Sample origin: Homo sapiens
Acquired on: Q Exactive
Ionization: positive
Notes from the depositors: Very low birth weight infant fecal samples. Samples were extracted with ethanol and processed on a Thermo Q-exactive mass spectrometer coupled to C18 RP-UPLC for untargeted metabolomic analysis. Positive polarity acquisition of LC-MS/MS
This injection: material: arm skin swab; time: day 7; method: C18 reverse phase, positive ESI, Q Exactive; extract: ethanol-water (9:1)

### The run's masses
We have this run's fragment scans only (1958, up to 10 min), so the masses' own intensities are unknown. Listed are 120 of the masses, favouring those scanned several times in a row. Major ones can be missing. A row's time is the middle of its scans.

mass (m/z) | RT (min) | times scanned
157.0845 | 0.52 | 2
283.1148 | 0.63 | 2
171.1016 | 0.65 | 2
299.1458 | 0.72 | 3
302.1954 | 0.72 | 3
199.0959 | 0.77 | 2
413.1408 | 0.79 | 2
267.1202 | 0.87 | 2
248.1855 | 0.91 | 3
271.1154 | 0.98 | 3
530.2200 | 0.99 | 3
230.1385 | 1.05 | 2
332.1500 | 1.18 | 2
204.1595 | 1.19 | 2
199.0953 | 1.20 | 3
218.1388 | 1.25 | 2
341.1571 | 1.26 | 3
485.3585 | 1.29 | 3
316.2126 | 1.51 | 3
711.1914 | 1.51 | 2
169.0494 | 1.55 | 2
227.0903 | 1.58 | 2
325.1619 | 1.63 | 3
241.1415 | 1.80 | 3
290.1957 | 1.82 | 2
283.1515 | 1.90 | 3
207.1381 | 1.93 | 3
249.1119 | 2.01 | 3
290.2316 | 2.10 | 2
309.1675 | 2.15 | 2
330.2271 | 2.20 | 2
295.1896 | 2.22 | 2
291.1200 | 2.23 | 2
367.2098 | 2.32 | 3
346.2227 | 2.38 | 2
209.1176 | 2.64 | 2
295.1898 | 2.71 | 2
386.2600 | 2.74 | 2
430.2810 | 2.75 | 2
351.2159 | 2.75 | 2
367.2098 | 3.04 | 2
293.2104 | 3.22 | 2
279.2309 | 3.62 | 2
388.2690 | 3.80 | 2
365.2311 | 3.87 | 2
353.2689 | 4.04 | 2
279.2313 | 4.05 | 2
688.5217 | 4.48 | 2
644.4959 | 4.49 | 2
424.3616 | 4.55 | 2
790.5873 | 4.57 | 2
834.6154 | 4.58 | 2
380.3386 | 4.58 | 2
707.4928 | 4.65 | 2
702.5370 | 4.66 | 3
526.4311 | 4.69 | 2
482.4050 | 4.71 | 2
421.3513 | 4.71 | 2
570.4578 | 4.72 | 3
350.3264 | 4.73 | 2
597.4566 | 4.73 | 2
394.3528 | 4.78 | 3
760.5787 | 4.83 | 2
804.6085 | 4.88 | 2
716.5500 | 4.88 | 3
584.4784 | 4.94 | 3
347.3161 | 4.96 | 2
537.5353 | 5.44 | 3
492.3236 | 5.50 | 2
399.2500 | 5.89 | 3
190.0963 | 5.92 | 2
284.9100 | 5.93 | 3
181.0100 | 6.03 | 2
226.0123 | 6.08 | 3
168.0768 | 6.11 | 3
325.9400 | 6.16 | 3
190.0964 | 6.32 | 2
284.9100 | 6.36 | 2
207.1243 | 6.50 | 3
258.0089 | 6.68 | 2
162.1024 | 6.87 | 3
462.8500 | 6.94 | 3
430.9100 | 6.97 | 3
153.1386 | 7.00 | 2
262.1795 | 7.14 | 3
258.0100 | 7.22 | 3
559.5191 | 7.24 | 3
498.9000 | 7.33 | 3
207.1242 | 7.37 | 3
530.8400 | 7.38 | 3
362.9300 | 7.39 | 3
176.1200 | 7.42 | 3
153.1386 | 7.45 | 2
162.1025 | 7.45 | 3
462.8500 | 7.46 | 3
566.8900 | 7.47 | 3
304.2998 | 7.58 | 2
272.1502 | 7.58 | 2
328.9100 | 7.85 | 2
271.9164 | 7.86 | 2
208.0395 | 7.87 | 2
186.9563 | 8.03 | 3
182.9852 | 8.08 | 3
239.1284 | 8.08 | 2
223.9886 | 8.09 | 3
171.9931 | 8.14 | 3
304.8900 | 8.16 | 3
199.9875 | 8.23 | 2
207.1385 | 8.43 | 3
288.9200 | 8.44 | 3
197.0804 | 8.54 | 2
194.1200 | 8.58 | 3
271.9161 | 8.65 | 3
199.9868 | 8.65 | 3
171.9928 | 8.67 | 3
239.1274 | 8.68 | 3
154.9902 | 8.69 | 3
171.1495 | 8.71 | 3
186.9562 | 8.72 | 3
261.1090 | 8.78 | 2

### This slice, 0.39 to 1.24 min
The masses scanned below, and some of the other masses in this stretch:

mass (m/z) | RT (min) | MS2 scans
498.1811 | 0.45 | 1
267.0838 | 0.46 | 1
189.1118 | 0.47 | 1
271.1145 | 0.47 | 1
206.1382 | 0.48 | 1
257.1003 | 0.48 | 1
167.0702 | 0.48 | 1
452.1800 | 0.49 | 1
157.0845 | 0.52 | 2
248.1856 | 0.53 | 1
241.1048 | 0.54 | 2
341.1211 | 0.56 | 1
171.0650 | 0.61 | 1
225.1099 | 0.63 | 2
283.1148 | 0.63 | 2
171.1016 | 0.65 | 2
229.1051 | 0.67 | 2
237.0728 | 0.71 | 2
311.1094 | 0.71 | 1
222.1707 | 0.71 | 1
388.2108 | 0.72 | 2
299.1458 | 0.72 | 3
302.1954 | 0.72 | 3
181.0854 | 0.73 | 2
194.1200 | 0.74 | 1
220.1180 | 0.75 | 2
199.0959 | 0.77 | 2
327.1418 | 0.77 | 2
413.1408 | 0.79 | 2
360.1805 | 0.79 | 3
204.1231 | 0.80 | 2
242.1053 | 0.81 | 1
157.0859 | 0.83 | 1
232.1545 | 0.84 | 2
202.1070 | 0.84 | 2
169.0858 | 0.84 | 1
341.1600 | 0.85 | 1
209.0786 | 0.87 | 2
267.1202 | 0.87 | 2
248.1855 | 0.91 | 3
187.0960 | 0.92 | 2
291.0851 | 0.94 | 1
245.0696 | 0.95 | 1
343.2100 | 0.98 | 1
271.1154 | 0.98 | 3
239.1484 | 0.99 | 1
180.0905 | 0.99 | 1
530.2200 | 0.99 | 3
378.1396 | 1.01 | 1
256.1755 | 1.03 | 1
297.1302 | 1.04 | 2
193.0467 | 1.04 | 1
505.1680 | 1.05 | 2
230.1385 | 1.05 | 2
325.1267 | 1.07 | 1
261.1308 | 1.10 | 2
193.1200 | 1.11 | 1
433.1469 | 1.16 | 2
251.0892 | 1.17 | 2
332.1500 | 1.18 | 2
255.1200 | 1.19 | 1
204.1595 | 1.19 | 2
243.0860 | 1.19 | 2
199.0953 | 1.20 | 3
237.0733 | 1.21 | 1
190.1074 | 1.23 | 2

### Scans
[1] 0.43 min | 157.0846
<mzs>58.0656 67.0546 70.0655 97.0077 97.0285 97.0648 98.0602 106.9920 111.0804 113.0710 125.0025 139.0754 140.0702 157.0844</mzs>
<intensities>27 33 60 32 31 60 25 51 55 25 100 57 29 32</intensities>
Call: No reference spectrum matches. No confident formula. Fragments with one fitting formula: 113.0710 C5H9N2O+, 67.0546 C5H7+.

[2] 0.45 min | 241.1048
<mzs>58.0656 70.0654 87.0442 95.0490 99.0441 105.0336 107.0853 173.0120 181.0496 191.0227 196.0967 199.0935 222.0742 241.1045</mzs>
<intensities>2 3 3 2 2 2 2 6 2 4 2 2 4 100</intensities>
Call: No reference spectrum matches. No confident formula. Neutral losses: C2H2O to 199.0935. Fragments with one fitting formula: 87.0442 C4H7O2+, 70.0654 C4H8N+, 58.0656 C3H8N+. Often a marker: 70.0654 (proline immonium); isomers are possible.

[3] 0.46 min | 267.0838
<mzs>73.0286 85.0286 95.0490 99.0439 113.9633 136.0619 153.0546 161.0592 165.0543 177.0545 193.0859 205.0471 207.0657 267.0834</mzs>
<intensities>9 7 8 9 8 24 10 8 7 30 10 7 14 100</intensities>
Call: Tentative composition C11H16NaO6+. A better scan would help confirm this.
Peak formulas, by exact mass: 73.0286 = C3H5O2+ loss of C8H11NaO4 | 85.0286 = C4H5O2+ loss of C7H11NaO4 | 95.0490 = C6H7O+ loss of C5H9NaO5 | 99.0439 = C5H7O2+ loss of C6H9NaO4 | 153.0546 = C8H9O3+ loss of C3H7NaO3 | 161.0592 = C10H9O2+ | 165.0543 = C9H9O3+ | 177.0545 = C10H9O3+ | 193.0859 = C11H13O3+ | 205.0471 = C9H10NaO4+ loss of C2H6O2 | 207.0657 = C11H11O4+ | 267.0834 = precursor

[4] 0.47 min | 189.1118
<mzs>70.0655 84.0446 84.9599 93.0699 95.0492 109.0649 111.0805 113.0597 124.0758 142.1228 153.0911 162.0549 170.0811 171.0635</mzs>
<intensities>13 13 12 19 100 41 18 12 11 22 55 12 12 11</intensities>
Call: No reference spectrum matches. No confident formula. Neutral losses: 2 H2O to 153.0911. Fragments with one fitting formula: 70.0655 C4H8N+.

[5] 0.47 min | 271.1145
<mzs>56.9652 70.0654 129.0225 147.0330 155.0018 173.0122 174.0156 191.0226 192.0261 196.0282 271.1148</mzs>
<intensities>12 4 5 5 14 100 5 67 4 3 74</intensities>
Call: Tentative composition C11H20NaO6+. A better scan would help confirm this. Some main peaks are unassigned, so the spectrum may be mixed.

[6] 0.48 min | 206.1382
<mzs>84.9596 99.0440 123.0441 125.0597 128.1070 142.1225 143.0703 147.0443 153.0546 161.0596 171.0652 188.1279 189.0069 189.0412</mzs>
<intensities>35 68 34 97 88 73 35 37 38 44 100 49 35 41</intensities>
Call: Composition C9H20NO4+; not identified further.
Peak formulas, by exact mass: 99.0440 = C5H7O2+ | 125.0597 = C7H9O2+ | 128.1070 = C7H14NO+ loss of C2H6O3 | 142.1225 = C8H16NO+ loss of CH2O2 + H2O | 143.0703 = C7H11O3+ | 188.1279 = C9H18NO3+ loss of H2O
Structure candidates for C9H19NO4 [M+H]+, most likely first: CC(C)CC(NC(C)C(O)O)C(=O)O, p=0.17 | CCC(C)C(NC(C)C(O)O)C(=O)O, p=0.13 | other, p=0.70

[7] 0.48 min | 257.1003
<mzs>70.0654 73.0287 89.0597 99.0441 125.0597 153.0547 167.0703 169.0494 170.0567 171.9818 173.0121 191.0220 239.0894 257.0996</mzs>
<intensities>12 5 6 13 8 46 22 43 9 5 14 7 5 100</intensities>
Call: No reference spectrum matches. No confident formula. Neutral losses: H2O to 239.0894. Fragments with one fitting formula: 89.0597 C4H9O2+, 73.0287 C3H5O2+, 70.0654 C4H8N+. Often a marker: 70.0654 (proline immonium); isomers are possible.

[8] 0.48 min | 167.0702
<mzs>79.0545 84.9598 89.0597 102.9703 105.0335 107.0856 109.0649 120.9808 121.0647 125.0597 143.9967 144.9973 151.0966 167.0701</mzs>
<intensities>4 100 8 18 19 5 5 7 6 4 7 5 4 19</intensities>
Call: Composition C9H11O3+; not identified further. Possibly formed in the source. Some main peaks are unassigned, so the spectrum may be mixed.

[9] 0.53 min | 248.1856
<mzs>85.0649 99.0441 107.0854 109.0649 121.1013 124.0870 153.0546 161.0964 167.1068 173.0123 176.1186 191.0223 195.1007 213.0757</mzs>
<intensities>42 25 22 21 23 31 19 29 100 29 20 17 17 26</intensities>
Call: Ion C12H26NO4+, likely [M+NH4]+ of C12H22O4; structure open. A better scan would help confirm this.
Peak formulas, by exact mass: 85.0649 = C5H9O+ loss of C7H17NO3 | 99.0441 = C5H7O2+ | 107.0854 = C8H11+ | 109.0649 = C7H9O+ | 121.1013 = C9H13+ | 167.1068 = C10H15O2+ | 176.1186 = C12H16O+•

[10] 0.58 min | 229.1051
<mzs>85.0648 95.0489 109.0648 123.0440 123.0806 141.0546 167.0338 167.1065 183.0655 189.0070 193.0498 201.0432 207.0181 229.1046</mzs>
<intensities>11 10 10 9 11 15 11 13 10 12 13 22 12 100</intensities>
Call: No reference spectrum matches. No confident formula.

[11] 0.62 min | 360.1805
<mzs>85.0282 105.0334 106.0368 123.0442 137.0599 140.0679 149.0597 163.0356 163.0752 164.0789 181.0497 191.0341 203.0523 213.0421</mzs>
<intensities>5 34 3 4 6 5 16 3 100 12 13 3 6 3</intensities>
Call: Tentatively Di(propylene glycol) dibenzoate, CC(COCC(C)OC(=O)c1ccccc1)OC(=O)c1ccccc1 (C20H22O5, [M+NH4]+). Class: Benzene and substituted derivatives.
Peak formulas, by exact mass: 85.0282 = C4H5O2+ | 105.0334 = C7H5O+ | 123.0442 = C7H7O2+ | 137.0599 = C8H9O2+ | 149.0597 = C9H9O2+ | 163.0752 = C10H11O2+ loss of C10H15NO3 | 181.0497 = C9H9O4+ loss of C11H17NO
Structure candidates for C20H22O5 [M+NH4]+, most likely first: Di(propylene glycol) dibenzoate, CC(COCC(C)OC(=O)c1ccccc1)OC(=O)c1ccccc1, p=0.61 | 2-(2-benzoyloxypropoxy)propyl benzoate, CC(COC(=O)c1ccccc1)OCC(C)OC(=O)c1ccccc1, p=0.14 | 2-(1-benzoyloxypropan-2-yloxy)propyl benzoate, CC(COC(=O)c1ccccc1)OC(C)COC(=O)c1ccccc1, p=0.06 | 3-(3-benzoyloxypropoxy)propyl benzoate, O=C(OCCCOCCCOC(=O)c1ccccc1)c1ccccc1, p=0.04 | other, p=0.15

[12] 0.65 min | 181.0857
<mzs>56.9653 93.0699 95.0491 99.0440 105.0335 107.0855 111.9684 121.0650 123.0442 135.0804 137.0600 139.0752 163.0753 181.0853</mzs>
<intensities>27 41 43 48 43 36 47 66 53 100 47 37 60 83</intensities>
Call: Composition C10H13O3+; not identified further. A better scan would help confirm this.
Peak formulas, by exact mass: 93.0699 = C7H9+ loss of C3H4O3 | 95.0491 = C6H7O+ loss of C4H6O2 | 99.0440 = C5H7O2+ loss of C5H6O | 105.0335 = C7H5O+ loss of C3H8O2 | 107.0855 = C8H11+ loss of C2H2O3 | 121.0650 = C8H9O+ loss of C2H4O2 | 123.0442 = C7H7O2+ loss of C3H6O | 135.0804 = C9H11O+ loss of CH2O2 | 137.0600 = C8H9O2+ loss of C2H4O | 139.0752 = C8H11O2+ loss of C2H2O | 163.0753 = C10H11O2+ loss of H2O | 181.0853 = precursor

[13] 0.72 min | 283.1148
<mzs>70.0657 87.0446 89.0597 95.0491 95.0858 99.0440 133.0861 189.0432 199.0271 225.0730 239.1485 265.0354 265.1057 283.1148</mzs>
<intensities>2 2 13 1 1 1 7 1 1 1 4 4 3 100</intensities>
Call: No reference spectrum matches. No confident formula. Neutral losses: H2O to 265.1057. Fragments with one fitting formula: 95.0858 C7H11+, 89.0597 C4H9O2+, 87.0446 C4H7O2+, 70.0657 C4H8N+. Often a marker: 89.0597 (polyethylene glycol unit), 70.0657 (proline immonium); isomers are possible.

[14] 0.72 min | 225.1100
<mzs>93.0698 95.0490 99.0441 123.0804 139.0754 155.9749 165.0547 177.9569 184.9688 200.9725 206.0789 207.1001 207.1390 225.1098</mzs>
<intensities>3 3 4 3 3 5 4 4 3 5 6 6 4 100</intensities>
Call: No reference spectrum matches. No confident formula. Neutral losses: H2O to 207.1001.

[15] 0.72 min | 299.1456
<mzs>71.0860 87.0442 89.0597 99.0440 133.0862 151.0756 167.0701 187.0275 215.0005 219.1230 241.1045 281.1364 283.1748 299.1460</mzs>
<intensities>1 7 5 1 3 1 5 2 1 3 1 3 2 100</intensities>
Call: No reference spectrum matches. Ranked ion formulas (unconfirmed): C10H23N2O8+, score 0.12. Neutral losses: H2O to 281.1364. Fragments with one fitting formula: 133.0862 C6H13O3+, 89.0597 C4H9O2+, 87.0442 C4H7O2+, 71.0860 C5H11+. Often a marker: 133.0862 (polyethylene glycol unit), 89.0597 (polyethylene glycol unit); isomers are possible.

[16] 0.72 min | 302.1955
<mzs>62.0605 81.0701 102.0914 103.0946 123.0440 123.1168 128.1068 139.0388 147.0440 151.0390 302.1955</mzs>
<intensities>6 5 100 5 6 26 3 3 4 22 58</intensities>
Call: [M+H]+ of C15H27NO5, probably CC1(C)CC(OC(=O)CCC(=O)O)CC(C)(C)N1CCO.
Peak formulas, by exact mass: 62.0605 = C2H8NO+ | 81.0701 = C6H9+ | 102.0914 = C5H12NO+ | 123.0440 = C7H7O2+ | 123.1168 = C9H15+ loss of C6H13NO5 | 151.0390 = C8H7O3+ | 302.1955 = precursor
Structure candidates for C15H27NO5 [M+H]+, most likely first: CC1(C)CC(OC(=O)CCC(=O)O)CC(C)(C)N1CCO, p=0.71 | other, p=0.29

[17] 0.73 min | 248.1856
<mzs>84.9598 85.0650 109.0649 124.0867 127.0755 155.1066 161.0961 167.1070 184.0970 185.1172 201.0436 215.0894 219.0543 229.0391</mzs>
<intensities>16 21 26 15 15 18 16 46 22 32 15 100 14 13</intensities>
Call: Ion C12H26NO4+, likely [M+NH4]+ of C12H22O4; structure open.

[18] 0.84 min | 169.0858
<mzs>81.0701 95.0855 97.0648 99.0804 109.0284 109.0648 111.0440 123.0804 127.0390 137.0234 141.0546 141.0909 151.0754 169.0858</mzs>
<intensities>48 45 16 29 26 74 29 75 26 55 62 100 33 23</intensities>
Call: Composition C9H13O3+; not identified further.
Peak formulas, by exact mass: 81.0701 = C6H9+ loss of C3H4O3 | 95.0855 = C7H11+ loss of C2H2O3 | 97.0648 = C6H9O+ loss of C3H4O2 | 99.0804 = C6H11O+ loss of C3H2O2 | 109.0284 = C6H5O2+ loss of C3H8O | 109.0648 = C7H9O+ loss of C2H4O2 | 111.0440 = C6H7O2+ loss of C3H6O | 127.0390 = C6H7O3+ loss of C3H6 | 141.0546 = C7H9O3+ loss of C2H4 | 141.0909 = C8H13O2+ loss of CO | 151.0754 = C9H11O2+ loss of H2O | 169.0858 = precursor

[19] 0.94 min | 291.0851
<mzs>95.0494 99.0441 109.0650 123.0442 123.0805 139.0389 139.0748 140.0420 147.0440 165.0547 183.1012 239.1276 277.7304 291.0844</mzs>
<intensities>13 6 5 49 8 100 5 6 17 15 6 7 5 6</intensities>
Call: Tentative: epicatechin (C15H14O6, [M+H]+), Oc1cc(O)c2c(c1)OC(c1ccc(O)c(O)c1)C(O)C2, or a close isomer. The spectrum does not separate it from 3`,4,4`,5,7-Pentahydroxyflavan (Oc1cc(O)c2c(c1)OC(c1ccc(O)c(O)c1)CC2O). Compound class: Phenylpropanoids and polyketides > Flavonoids.
Peak formulas, by exact mass: 95.0494 = C6H7O+ loss of C9H8O5 | 123.0442 = C7H7O2+ loss of C8H8O4 | 139.0389 = C7H7O3+ loss of C8H8O3 | 147.0440 = C9H7O2+ loss of C6H8O4 | 165.0547 = C9H9O3+ loss of C6H6O3 | 291.0844 = precursor

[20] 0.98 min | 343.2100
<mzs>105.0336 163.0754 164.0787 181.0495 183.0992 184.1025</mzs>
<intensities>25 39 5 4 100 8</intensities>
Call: Composition C16H32NaO6+; not identified further.
Peak formulas, by exact mass: 105.0336 = C7H5O+ | 163.0754 = C10H11O2+ | 183.0992 = C8H16NaO3+ loss of C8H16O3

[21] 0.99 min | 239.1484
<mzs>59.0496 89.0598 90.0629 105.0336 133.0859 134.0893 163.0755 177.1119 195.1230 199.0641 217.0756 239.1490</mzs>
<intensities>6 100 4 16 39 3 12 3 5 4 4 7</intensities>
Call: Composition C10H23O6+; not identified further. Class: Organooxygen compounds. Possibly formed in the source.
Peak formulas, by exact mass: 59.0496 = C3H7O+ loss of C7H16O5 | 89.0598 = C4H9O2+ loss of C6H14O4 | 105.0336 = C7H5O+ | 133.0859 = C6H13O3+ loss of C4H10O3 | 195.1230 = C8H19O5+ loss of C2H4O | 239.1490 = precursor

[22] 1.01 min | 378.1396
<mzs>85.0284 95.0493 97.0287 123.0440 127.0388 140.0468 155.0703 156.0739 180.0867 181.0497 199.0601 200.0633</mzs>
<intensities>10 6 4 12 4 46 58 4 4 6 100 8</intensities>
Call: [M+NH4]+ of C15H20O10: Glucosyringic acid, COc1cc(C(=O)O)cc(OC)c1OC1OC(CO)C(O)C(O)C1O, or an isomer much like it. Class: Tannins.
Peak formulas, by exact mass: 85.0284 = C4H5O2+ | 95.0493 = C6H7O+ | 123.0440 = C7H7O2+ | 127.0388 = C6H7O3+ | 140.0468 = C7H8O3+• | 155.0703 = C8H11O3+ | 180.0867 = C6H14NO5+ loss of C9H10O5 | 181.0497 = C9H9O4+ loss of C6H15NO6 | 199.0601 = C9H11O5+ loss of C6H13NO5
Structure candidates for C15H20O10 [M+NH4]+, most likely first: Glucosyringic acid, COc1cc(C(=O)O)cc(OC)c1OC1OC(CO)C(O)C(O)C1O, p=0.40 | Benzoic acid + 1O, 2MeO, O-Hex, COc1cc(C(=O)OC2OC(CO)C(O)C(O)C2O)cc(OC)c1O, p=0.12 | other, p=0.48

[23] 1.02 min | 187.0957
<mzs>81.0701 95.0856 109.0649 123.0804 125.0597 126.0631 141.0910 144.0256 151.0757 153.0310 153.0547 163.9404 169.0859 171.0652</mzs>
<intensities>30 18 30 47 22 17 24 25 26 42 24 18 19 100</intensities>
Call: Ion C9H15O4+, likely [M+H]+ of C9H14O4; structure open.
Peak formulas, by exact mass: 81.0701 = C6H9+ loss of C3H6O4 | 95.0856 = C7H11+ loss of C2H4O4 | 109.0649 = C7H9O+ loss of C2H6O3 | 125.0597 = C7H9O2+ loss of C2H6O2 | 141.0910 = C8H13O2+ loss of CH2O2 | 151.0757 = C9H11O2+ loss of 2 H2O | 153.0547 = C8H9O3+ | 169.0859 = C9H13O3+ loss of H2O | 171.0652 = C8H11O4+ loss of CH4

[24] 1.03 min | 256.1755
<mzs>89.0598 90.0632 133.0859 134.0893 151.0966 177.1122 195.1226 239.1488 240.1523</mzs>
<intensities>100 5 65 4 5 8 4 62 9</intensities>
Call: [M+NH4]+ of C10H22O6: pentaethylene glycol, OCCOCCOCCOCCOCCO. Class: Organooxygen compounds.
Peak formulas, by exact mass: 89.0598 = C4H9O2+ from *CCOCCO | 133.0859 = C6H13O3+ from *CCOCCOCCO | 151.0966 = C6H15O4+ from *OCCOCCOCCO | 177.1122 = C8H17O4+ from *CCOCCOCCOCCO | 239.1488 = C10H23O6+ loss of NH3
Structure candidates for C10H22O6 [M+NH4]+, most likely first: pentaethylene glycol, OCCOCCOCCOCCOCCO, p=0.90 | other, p=0.10

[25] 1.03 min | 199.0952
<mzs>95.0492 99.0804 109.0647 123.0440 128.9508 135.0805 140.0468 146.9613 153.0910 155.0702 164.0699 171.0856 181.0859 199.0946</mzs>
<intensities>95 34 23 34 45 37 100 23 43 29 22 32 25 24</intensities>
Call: Ion C10H15O4+, likely [M+H]+ of C10H14O4; structure open.
Peak formulas, by exact mass: 95.0492 = C6H7O+ loss of C4H8O3 | 99.0804 = C6H11O+ loss of C4H4O3 | 109.0647 = C7H9O+ loss of C3H6O3 | 123.0440 = C7H7O2+ loss of C3H8O2 | 135.0805 = C9H11O+ loss of CH2O2 + H2O | 140.0468 = C7H8O3+• | 153.0910 = C9H13O2+ loss of CH2O2 | 155.0702 = C8H11O3+ loss of C2H4O | 181.0859 = C10H13O3+ loss of H2O | 199.0946 = precursor

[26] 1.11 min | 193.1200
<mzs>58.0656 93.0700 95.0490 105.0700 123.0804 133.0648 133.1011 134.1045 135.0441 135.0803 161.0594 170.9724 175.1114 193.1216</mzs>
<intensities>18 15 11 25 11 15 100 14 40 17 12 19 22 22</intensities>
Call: Composition C12H17O2+; not identified further.
Peak formulas, by exact mass: 93.0700 = C7H9+ loss of C5H8O2 | 95.0490 = C6H7O+ loss of C6H10O | 105.0700 = C8H9+ loss of C4H8O2 | 133.0648 = C9H9O+ loss of C3H8O | 133.1011 = C10H13+ loss of C2H4O2 | 135.0441 = C8H7O2+ loss of C4H10 | 135.0803 = C9H11O+ loss of C3H6O | 175.1114 = C12H15O+ loss of H2O | 193.1216 = precursor

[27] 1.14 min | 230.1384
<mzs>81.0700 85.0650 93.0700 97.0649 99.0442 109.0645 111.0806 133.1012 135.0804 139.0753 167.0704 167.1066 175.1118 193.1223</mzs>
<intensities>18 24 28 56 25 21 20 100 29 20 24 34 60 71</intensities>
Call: Ion C11H20NO4+, likely [M+NH4]+ of C11H16O4; structure open.
Peak formulas, by exact mass: 81.0700 = C6H9+ loss of C5H11NO4 | 85.0650 = C5H9O+ loss of C6H11NO3 | 93.0700 = C7H9+ loss of C4H11NO4 | 97.0649 = C6H9O+ loss of C5H11NO3 | 99.0442 = C5H7O2+ loss of C6H13NO2 | 109.0645 = C7H9O+ loss of C4H11NO3 | 111.0806 = C7H11O+ loss of C4H9NO3 | 133.1012 = C10H13+ | 135.0804 = C9H11O+ | 139.0753 = C8H11O2+ loss of C3H9NO2 | 167.0704 = C9H11O3+ | 167.1066 = C10H15O2+ loss of CH5NO2

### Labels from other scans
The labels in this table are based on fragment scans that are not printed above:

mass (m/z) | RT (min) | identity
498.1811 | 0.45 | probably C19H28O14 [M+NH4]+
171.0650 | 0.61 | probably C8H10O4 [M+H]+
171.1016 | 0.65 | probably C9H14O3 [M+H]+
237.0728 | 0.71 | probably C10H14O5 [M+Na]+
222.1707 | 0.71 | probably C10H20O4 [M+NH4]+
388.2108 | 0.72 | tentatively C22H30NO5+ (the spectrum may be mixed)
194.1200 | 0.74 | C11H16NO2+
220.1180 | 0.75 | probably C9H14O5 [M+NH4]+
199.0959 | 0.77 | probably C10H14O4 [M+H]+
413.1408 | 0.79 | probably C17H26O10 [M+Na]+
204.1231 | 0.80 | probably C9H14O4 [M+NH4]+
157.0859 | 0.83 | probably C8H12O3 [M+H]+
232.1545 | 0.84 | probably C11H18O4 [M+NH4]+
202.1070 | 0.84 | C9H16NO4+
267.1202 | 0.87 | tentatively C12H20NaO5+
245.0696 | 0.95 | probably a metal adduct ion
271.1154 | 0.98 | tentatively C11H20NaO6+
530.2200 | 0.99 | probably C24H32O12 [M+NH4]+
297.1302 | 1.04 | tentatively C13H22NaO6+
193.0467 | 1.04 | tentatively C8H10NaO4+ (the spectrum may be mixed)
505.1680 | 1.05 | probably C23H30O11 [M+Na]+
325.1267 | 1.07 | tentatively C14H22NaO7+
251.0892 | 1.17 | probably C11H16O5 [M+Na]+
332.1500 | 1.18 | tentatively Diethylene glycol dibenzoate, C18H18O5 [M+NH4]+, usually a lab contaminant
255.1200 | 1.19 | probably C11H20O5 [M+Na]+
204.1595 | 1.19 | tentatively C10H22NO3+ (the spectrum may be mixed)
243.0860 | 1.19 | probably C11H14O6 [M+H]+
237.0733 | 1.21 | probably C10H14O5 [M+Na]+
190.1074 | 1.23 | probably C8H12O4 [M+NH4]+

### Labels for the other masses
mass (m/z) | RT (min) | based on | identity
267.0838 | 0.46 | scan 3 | tentatively C11H16NaO6+
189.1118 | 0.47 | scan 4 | unassigned
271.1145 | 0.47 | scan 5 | tentatively C11H20NaO6+ (the spectrum may be mixed)
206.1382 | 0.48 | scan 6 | C9H20NO4+
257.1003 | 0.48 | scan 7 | unassigned
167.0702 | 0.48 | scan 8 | probably C9H11O3+ (the spectrum may be mixed)
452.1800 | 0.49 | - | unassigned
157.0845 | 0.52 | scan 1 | unassigned
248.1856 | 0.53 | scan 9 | probably C12H22O4 [M+NH4]+
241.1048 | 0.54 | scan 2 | unassigned
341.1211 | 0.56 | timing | probably [2M+H]+ of the molecule that gives 171.0650 (C8H10O4)
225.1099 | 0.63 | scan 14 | unassigned
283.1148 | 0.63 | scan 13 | unassigned
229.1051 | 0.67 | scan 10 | unassigned
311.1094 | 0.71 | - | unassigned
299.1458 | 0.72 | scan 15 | unassigned
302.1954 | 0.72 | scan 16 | likely CC1(C)CC(OC(=O)CCC(=O)O)CC(C)(C)N1CCO, C15H27NO5 [M+H]+, usually a lab contaminant
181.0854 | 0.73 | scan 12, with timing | probably [M+H-H2O]+ of the molecule that gives 199.0959 (C10H14O4)
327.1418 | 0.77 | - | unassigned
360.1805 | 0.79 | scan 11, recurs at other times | tentatively Di(propylene glycol) dibenzoate, C20H22O5 [M+NH4]+, usually a lab contaminant (perhaps background, or a peak's tail)
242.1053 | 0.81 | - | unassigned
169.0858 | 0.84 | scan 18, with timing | probably [M+H-H2O]+ of the molecule that gives 187.0960 (C9H14O4)
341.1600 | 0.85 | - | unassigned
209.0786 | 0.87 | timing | probably [M+Na]+ of the molecule that gives 187.0960 (C9H14O4)
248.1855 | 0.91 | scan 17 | probably C12H22O4 [M+NH4]+
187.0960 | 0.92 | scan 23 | probably C9H14O4 [M+H]+
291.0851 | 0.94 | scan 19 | tentatively epicatechin or an isomer, C15H14O6 [M+H]+
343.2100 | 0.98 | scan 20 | C16H32NaO6+
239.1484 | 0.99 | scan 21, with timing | probably [M+H]+ of the molecule that gives 256.1755 (pentaethylene glycol), usually a lab contaminant
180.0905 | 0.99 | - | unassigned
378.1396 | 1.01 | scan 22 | Glucosyringic acid or an isomer, C15H20O10 [M+NH4]+
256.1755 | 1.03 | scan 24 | pentaethylene glycol, C10H22O6 [M+NH4]+, usually a lab contaminant
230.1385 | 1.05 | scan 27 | probably C11H16O4 [M+NH4]+
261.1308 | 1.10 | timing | probably [M+Na]+ of the molecule that gives 256.1755 (pentaethylene glycol), usually a lab contaminant
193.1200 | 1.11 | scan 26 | C12H17O2+
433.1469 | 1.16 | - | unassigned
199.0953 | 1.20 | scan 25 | probably C10H14O4 [M+H]+

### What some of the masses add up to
- At 0.61 min, 2 masses probably come from one molecule, C8H10O4: 171.0650 [M+H]+ and 341.1211 [2M+H]+.
- At 0.77 min, 2 masses probably come from one molecule, C10H14O4: 199.0959 [M+H]+ and 181.0854 [M+H-H2O]+.
- At 0.92 min, 3 masses probably come from one molecule, C9H14O4: 187.0960 [M+H]+, 209.0786 [M+Na]+ and 169.0858 [M+H-H2O]+.
- At 1.03 min, 3 masses probably come from one molecule, pentaethylene glycol (C10H22O6), usually a lab contaminant: 256.1755 [M+NH4]+, 239.1484 [M+H]+ and 261.1308 [M+Na]+.